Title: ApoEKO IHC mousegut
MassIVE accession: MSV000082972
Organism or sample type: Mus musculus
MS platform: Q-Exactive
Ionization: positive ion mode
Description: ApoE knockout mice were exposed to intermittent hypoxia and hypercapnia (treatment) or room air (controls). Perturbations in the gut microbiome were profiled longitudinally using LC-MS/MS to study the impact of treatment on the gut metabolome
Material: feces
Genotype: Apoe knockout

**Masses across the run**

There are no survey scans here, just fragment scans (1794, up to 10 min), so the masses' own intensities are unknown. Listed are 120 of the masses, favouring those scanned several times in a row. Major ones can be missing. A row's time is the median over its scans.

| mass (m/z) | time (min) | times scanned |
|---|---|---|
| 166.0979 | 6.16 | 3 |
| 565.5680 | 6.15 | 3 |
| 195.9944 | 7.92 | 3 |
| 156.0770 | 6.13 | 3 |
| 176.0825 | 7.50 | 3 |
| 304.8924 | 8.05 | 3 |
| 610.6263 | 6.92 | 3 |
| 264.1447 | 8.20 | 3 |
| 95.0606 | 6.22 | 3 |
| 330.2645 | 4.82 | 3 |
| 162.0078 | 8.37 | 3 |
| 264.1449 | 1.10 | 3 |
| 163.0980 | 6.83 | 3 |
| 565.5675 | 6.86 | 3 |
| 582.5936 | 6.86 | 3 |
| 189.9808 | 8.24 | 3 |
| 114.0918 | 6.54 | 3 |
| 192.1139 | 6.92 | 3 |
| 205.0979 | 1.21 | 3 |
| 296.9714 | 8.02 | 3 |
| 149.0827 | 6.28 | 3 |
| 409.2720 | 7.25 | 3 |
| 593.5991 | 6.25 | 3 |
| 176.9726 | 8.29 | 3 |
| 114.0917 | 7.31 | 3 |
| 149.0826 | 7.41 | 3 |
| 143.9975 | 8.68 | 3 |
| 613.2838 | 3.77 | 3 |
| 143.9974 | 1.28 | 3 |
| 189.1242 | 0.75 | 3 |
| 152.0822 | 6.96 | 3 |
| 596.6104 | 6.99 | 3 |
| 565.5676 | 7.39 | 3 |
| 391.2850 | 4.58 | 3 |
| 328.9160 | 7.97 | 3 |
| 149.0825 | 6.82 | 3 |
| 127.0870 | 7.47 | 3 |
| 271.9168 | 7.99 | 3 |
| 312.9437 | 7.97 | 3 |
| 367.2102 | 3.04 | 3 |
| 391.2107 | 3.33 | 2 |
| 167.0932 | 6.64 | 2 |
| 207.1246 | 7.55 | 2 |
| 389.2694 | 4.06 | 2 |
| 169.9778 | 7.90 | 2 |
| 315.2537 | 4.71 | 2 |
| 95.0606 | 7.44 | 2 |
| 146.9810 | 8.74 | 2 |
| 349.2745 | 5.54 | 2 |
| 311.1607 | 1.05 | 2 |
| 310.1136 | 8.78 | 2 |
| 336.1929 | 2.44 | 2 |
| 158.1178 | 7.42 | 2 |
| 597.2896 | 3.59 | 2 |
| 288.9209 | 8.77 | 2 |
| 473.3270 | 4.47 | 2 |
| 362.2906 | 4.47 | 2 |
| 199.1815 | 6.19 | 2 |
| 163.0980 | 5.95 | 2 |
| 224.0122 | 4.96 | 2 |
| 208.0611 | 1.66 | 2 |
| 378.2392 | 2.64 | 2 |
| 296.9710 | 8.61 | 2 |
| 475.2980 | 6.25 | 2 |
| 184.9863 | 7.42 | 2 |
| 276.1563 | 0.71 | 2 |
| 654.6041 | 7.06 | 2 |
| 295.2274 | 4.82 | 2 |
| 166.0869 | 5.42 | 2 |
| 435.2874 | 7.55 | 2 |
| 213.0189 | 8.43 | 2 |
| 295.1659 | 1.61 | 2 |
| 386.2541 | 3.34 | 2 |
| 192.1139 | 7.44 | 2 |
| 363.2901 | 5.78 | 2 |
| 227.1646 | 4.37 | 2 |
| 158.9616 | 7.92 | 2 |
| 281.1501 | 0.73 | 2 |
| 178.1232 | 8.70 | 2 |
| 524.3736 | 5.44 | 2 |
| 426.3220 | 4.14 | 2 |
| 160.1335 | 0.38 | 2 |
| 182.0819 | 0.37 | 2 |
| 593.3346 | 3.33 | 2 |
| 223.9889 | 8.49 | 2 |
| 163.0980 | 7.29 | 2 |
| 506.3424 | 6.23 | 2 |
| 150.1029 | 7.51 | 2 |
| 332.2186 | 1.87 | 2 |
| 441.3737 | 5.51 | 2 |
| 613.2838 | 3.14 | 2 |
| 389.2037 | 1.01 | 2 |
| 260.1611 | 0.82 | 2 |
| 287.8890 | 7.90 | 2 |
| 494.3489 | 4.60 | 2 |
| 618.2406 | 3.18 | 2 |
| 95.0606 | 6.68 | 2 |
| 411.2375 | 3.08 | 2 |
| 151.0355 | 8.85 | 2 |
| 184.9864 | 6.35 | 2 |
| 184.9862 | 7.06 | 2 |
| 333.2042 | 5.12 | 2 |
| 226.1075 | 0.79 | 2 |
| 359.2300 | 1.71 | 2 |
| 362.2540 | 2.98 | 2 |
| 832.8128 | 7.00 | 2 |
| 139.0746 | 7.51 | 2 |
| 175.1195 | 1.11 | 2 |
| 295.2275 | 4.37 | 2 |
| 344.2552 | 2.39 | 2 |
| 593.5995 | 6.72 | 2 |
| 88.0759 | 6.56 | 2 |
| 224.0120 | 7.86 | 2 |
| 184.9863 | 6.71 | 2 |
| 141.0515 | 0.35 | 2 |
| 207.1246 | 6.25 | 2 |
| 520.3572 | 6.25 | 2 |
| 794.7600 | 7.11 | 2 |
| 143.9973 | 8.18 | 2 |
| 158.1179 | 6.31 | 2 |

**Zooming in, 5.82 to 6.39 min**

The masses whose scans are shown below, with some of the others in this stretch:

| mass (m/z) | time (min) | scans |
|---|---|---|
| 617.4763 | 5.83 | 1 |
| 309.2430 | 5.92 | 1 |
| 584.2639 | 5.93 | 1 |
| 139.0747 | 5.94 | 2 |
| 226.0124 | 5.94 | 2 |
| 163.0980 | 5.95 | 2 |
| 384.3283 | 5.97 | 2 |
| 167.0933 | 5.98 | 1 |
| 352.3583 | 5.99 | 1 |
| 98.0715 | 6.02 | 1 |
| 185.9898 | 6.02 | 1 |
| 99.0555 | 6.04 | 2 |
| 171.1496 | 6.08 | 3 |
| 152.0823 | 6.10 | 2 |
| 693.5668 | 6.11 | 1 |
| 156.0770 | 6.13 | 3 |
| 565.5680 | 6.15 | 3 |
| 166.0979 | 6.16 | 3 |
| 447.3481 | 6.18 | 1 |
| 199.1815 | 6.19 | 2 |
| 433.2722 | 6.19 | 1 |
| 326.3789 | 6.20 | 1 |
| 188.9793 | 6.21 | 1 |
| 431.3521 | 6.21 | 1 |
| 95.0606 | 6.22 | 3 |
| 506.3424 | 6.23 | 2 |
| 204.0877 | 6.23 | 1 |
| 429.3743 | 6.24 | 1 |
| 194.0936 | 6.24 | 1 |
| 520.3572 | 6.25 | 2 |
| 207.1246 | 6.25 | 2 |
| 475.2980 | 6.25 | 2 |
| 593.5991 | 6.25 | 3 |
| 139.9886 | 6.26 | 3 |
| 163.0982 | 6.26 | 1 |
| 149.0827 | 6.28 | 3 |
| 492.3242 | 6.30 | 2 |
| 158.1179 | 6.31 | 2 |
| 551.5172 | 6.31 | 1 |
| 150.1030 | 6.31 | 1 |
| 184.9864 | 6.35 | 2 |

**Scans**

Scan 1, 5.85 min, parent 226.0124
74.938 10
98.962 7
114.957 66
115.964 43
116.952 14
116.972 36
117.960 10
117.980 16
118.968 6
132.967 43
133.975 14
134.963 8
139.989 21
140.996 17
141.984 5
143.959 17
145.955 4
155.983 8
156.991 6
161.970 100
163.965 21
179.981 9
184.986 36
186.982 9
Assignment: Likely inorganic or metal-containing ion. (p = 0.80)

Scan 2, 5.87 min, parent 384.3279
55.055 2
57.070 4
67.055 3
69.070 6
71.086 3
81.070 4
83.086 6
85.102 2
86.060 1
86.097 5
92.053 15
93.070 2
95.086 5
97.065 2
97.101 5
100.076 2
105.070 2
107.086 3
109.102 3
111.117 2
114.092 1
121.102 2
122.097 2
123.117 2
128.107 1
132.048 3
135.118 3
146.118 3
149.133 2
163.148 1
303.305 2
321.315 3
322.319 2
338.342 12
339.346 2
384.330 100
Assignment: By mass alone: 163.148 C12H19+, 149.133 C11H17+, 146.118 C7H16NO2+, 135.118 C10H15+, 128.107 C7H14NO+, 123.117 C9H15+, 122.097 C8H12N+, 121.102 C9H13+, 114.092 C6H12NO+, 111.117 C8H15+, 109.102 C8H13+, 107.086 C8H11+, 105.070 C8H9+, 100.076 C5H10NO+, 97.101 C7H13+, 97.065 C6H9O+, 95.086 C7H11+, 93.070 C7H9+, 86.097 C5H12N+, 86.060 C4H8NO+, 85.102 C6H13+, 83.086 C6H11+, 81.070 C6H9+, 71.086 C5H11+, 69.070 C5H9+, 67.055 C5H7+, 57.070 C4H9+, 55.055 C4H7+. Commonly read as 86.097 (leucine or isoleucine immonium), though other structures fit.

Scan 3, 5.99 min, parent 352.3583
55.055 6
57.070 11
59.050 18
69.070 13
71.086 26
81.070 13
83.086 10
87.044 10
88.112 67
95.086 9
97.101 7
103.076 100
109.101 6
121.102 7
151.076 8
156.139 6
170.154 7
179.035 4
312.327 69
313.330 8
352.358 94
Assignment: The ion is C23H46NO+. (p = 0.95).
Peaks:
55.055: C4H7+
57.070: C4H9+
59.050: C3H7O+
69.070: C5H9+
71.086: C5H11+
81.070: C6H9+
83.086: C6H11+
88.112: C5H14N+
95.086: C7H11+
97.101: C7H13+
109.101: C8H13+
121.102: C9H13+
156.139: C9H18NO+
170.154: C10H20NO+
312.327: C20H42NO+ loss of C3H4
352.358: precursor

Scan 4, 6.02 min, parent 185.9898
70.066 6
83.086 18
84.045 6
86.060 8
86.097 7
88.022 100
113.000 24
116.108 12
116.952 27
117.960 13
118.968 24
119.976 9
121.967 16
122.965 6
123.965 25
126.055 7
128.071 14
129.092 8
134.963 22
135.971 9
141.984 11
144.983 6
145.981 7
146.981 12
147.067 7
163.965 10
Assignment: Not annotated.

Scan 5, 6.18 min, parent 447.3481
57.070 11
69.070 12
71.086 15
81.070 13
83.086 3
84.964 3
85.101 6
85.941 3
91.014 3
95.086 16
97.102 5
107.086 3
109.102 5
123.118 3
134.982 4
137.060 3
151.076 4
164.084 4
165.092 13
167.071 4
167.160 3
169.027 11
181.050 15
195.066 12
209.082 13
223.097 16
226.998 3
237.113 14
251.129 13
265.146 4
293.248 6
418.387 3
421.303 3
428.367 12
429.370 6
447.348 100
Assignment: Best ion formula, uncertain: C28H47O4+. (p = 0.80).
Peaks:
57.070: C4H9+
69.070: C5H9+
71.086: C5H11+
81.070: C6H9+
83.086: C6H11+
85.101: C6H13+
95.086: C7H11+
97.102: C7H13+
107.086: C8H11+
109.102: C8H13+
123.118: C9H15+
137.060: C8H9O2+
151.076: C9H11O2+
164.084: C10H12O2+•
165.092: C10H13O2+
167.071: C9H11O3+
181.050: C9H9O4+
195.066: C10H11O4+
209.082: C11H13O4+
223.097: C12H15O4+
237.113: C13H17O4+
251.129: C14H19O4+
293.248: C19H33O2+
447.348: precursor

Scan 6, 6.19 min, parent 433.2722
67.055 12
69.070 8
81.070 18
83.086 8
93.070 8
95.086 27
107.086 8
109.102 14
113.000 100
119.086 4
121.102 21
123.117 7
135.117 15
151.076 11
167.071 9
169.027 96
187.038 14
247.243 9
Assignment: Likely formula C22H41O6P ([M+H]+, ion C22H42O6P+). (p = 0.85).
Candidates, with the chance of each:
0.26 CCCCCCCCC=CCCCCCCCC(=O)OCC1COP(=O)(OC)O1 as [M+H]+
0.09 CCCCCC=CCC=CCCCCCCC=COCC(O)COP(=O)(O)OC as [M+H]+ (in silico)
0.03 CCCCCCCCC=CCCCCCCCC(=O)OCC(O)COP(=O)(O)OC as [M+H-H2O]+
0.62 other
Peaks:
67.055: C5H7+
69.070: C5H9+
81.070: C6H9+
83.086: C6H11+
93.070: C7H9+
95.086: C7H11+
107.086: C8H11+
109.102: C8H13+
113.000: CH6O4P+
119.086: C9H11+
121.102: C9H13+
123.117: C9H15+
135.117: C10H15+
151.076: C9H11O2+
167.071: C9H11O3+
169.027: C4H10O5P+
187.038: C4H12O6P+
247.243: C18H31+

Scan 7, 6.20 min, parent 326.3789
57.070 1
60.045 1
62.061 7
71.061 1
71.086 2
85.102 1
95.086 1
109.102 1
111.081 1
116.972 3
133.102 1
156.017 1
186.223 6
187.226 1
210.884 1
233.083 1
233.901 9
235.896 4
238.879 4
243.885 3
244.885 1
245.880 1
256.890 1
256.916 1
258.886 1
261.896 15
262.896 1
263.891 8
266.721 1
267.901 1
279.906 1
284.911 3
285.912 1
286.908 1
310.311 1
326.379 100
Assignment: The ion is C22H48N+. A better scan would help confirm this.

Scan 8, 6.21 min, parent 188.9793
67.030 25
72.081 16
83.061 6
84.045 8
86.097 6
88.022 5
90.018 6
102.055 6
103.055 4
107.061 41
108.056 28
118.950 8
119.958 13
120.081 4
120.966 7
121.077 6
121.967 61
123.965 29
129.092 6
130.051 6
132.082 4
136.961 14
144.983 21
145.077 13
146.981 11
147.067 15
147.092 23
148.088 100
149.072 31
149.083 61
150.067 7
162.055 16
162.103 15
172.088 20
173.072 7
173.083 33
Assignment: No confident match or formula.

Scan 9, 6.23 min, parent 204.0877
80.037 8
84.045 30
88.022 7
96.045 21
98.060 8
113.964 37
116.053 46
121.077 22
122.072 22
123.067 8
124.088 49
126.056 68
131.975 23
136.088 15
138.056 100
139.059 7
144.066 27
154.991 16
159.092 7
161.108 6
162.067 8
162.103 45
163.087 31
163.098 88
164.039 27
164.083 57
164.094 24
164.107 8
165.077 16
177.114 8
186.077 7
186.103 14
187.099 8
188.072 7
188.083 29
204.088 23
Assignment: [M+H-H2O]+ of C8H15NO6; best candidate, uncertain: N-acetylglucosamine, CC(=O)NC1C(O)OC(CO)C(O)C1O.

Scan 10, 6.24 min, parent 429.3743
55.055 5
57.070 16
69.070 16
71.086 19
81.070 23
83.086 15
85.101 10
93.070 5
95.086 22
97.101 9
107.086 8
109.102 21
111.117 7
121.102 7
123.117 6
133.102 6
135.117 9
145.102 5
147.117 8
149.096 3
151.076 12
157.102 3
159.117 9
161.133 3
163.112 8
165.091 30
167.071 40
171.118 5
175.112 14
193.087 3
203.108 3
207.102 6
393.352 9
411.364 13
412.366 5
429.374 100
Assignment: The ion is C29H49O2+. (p = 1.00).
Peaks:
55.055: C4H7+
57.070: C4H9+
69.070: C5H9+
71.086: C5H11+
81.070: C6H9+
83.086: C6H11+
85.101: C6H13+
93.070: C7H9+
95.086: C7H11+
97.101: C7H13+
107.086: C8H11+
109.102: C8H13+
111.117: C8H15+
121.102: C9H13+
123.117: C9H15+
133.102: C10H13+
135.117: C10H15+
145.102: C11H13+
147.117: C11H15+
149.096: C10H13O+
151.076: C9H11O2+
157.102: C12H13+
159.117: C12H15+
161.133: C12H17+
163.112: C11H15O+
165.091: C10H13O2+
171.118: C13H15+
175.112: C12H15O+
203.108: C13H15O2+
393.352: C29H45+ loss of 2 H2O
411.364: C29H47O+ loss of H2O
429.374: precursor

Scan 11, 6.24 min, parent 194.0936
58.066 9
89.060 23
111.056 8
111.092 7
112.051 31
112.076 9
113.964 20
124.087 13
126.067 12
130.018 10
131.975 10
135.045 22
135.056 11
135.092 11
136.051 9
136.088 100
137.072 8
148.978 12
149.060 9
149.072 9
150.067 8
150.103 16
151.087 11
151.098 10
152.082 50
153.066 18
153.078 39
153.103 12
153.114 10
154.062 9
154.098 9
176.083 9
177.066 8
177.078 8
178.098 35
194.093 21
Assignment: Likely formula C9H11N3O2 ([M+H]+, ion C9H12N3O2+). (p = 0.81).
Peaks:
58.066: C3H8N+
111.056: C5H7N2O+ loss of C4H5NO
111.092: C6H11N2+ loss of C3HNO2
112.051: C4H6N3O+ loss of C5H6O
112.076: C6H10NO+ loss of C3H2N2O
124.087: C6H10N3+ loss of C3H2O2
126.067: C5H8N3O+ loss of C4H4O
135.045: C8H7O2+ loss of CH5N3
135.056: C7H7N2O+ loss of C2H5NO
135.092: C8H11N2+ loss of CHNO2
136.051: C6H6N3O+ loss of C3H6O
136.088: C7H10N3+ loss of C2H2O2
137.072: C7H9N2O+ loss of C2H3NO
149.072: C8H9N2O+ loss of CH3NO
150.067: C7H8N3O+ loss of C2H4O
150.103: C8H12N3+ loss of CO2
151.087: C8H11N2O+ loss of HNCO
152.082: C7H10N3O+ loss of C2H2O
153.066: C7H9N2O2+ loss of C2H3N
154.062: C6H8N3O2+ loss of C3H4
176.083: C9H10N3O+ loss of H2O
177.066: C9H9N2O2+ loss of NH3
194.093: precursor

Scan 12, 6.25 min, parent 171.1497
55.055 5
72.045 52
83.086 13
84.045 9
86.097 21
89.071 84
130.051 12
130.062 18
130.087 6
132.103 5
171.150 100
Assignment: Likely formula C9H18N2O ([M+H]+, ion C9H19N2O+). (p = 0.90).
Candidates for C9H18N2O [M+H]+, with the chance of each:
0.45 3-Cyclohexyl-1,1-dimethylurea, CN(C)C(=O)NC1CCCCC1
0.55 other
Peaks:
55.055: C4H7+
72.045: C3H6NO+ loss of C6H13N
83.086: C6H11+ loss of C3H8N2O
84.045: C4H6NO+ loss of C5H13N
86.097: C5H12N+ loss of C4H7NO
89.071: C3H9N2O+ loss of C6H10
171.150: precursor

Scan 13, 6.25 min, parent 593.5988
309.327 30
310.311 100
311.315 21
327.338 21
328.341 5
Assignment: [M+H]+ of C38H76N2O2; probably CCCCCCCCCCCCCCCCCC(=O)NCCNC(=O)CCCCCCCCCCCCCCCCC or a near isomer. (p = 0.75).
Peaks:
309.327: C20H41N2+
310.311: C20H40NO+
327.338: C20H43N2O+

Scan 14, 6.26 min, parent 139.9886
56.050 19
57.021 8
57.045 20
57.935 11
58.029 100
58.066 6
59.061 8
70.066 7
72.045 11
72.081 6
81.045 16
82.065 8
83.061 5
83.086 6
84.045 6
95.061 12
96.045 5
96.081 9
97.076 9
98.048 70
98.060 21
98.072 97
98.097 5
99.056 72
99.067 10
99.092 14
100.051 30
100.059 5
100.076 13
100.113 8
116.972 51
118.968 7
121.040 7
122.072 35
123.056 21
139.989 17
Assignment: No confident match or formula.

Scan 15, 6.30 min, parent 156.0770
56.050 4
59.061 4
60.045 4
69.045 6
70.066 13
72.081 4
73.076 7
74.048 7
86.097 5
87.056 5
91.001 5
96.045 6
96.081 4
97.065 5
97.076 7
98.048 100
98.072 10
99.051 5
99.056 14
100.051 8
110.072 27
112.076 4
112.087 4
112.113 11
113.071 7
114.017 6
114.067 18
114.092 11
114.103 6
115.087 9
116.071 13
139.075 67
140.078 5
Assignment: Likely formula C6H9N3O2 ([M+H]+, ion C6H10N3O2+). (p = 0.73).
Peaks:
56.050: C3H6N+
59.061: C2H7N2+ loss of C4H3NO2
60.045: C2H6NO+ loss of C4H4N2O
69.045: C3H5N2+ loss of C3H5NO2
70.066: C4H8N+ loss of C2H2N2O2
72.081: C4H10N+ loss of C2N2O2
73.076: C3H9N2+ loss of C3HNO2
87.056: C3H7N2O+ loss of C3H3NO
96.045: C5H6NO+ loss of CH4N2O
97.076: C5H9N2+ loss of CHNO2
98.072: C4H8N3+ loss of C2H2O2
99.056: C4H7N2O+ loss of C2H3NO
100.051: C3H6N3O+ loss of C3H4O
110.072: C5H8N3+ loss of CH2O2
112.087: C5H10N3+ loss of CO2
113.071: C5H9N2O+ loss of HNCO
114.067: C4H8N3O+ loss of C2H2O
116.071: C5H10NO2+ loss of CN2
139.075: C6H9N3O+•

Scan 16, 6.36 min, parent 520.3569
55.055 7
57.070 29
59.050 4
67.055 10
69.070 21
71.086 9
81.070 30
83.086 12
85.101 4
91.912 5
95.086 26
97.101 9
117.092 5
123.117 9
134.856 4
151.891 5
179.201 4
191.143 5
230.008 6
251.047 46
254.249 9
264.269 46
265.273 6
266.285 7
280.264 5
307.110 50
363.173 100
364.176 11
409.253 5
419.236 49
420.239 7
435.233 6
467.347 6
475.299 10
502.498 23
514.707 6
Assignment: Best ion formula, uncertain: C30H51NO4P+. (p = 0.58).
Peaks:
55.055: C4H7+
57.070: C4H9+
59.050: C3H7O+
67.055: C5H7+
69.070: C5H9+
71.086: C5H11+
81.070: C6H9+
83.086: C6H11+
85.101: C6H13+
95.086: C7H11+
97.101: C7H13+
123.117: C9H15+
191.143: C13H19O+
251.047: C12H12O4P+
254.249: C16H32NO+
264.269: C18H34N+
266.285: C18H36N+
280.264: C18H34NO+
307.110: C16H20O4P+
363.173: C20H28O4P+
419.236: C24H36O4P+
475.299: C28H44O4P+ loss of C2H7N

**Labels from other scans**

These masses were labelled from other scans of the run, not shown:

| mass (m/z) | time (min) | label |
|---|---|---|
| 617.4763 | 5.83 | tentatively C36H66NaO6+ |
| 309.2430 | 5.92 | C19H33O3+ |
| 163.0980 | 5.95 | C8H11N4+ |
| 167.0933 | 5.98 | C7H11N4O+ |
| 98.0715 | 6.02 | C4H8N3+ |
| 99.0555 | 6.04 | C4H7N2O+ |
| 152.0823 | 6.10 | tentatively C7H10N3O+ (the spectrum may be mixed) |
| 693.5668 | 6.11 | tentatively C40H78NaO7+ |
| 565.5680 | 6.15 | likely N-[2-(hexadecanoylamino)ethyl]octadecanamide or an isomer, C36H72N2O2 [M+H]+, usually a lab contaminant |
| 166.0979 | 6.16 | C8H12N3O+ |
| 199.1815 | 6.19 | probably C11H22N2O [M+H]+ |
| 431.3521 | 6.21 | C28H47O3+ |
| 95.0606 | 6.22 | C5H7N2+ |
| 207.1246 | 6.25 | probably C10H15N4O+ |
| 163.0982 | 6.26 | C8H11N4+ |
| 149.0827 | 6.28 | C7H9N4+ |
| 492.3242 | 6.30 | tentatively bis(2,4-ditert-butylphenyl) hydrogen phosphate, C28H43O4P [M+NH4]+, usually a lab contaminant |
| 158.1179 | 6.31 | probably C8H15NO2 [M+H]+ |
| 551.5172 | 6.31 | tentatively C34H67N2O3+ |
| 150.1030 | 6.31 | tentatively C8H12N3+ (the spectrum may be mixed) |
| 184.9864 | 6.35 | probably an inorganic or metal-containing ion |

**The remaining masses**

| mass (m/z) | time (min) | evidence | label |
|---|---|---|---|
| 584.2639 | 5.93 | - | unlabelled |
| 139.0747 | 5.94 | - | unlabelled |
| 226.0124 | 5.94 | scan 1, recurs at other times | probably an inorganic or metal-containing ion (perhaps background, or a peak's tail) |
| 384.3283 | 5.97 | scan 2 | unlabelled |
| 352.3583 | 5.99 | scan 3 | C23H46NO+ |
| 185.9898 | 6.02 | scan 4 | unlabelled |
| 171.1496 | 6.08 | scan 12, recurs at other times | probably C9H18N2O [M+H]+ (perhaps background, or a peak's tail) |
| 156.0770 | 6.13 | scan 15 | probably C6H9N3O2 [M+H]+ |
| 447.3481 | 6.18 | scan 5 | tentatively C28H47O4+ |
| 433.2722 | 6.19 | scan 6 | probably C22H41O6P [M+H]+ |
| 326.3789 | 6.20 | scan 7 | probably C22H48N+ |
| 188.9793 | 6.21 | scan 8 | unlabelled |
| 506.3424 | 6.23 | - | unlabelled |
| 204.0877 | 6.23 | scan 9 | tentatively N-acetylglucosamine, C8H15NO6 [M+H-H2O]+ |
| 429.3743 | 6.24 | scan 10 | C29H49O2+ |
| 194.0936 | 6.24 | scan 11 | probably C9H11N3O2 [M+H]+ |
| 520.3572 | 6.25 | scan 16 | tentatively C30H51NO4P+ |
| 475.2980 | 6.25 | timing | probably [M+H]+ of the molecule that gives 492.3242 (C28H43O4P), usually a lab contaminant |
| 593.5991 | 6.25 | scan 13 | likely CCCCCCCCCCCCCCCCCC(=O)NCCNC(=O)CCCCCCCCCCCCCCCCC or an isomer, C38H76N2O2 [M+H]+, usually a lab contaminant |
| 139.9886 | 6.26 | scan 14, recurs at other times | unlabelled (perhaps background, or a peak's tail) |

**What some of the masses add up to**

- At 6.30 min, 2 masses probably come from one molecule, tentatively bis(2,4-ditert-butylphenyl) hydrogen phosphate (C28H43O4P), usually a lab contaminant: 492.3242 [M+NH4]+ and 475.2980 [M+H]+.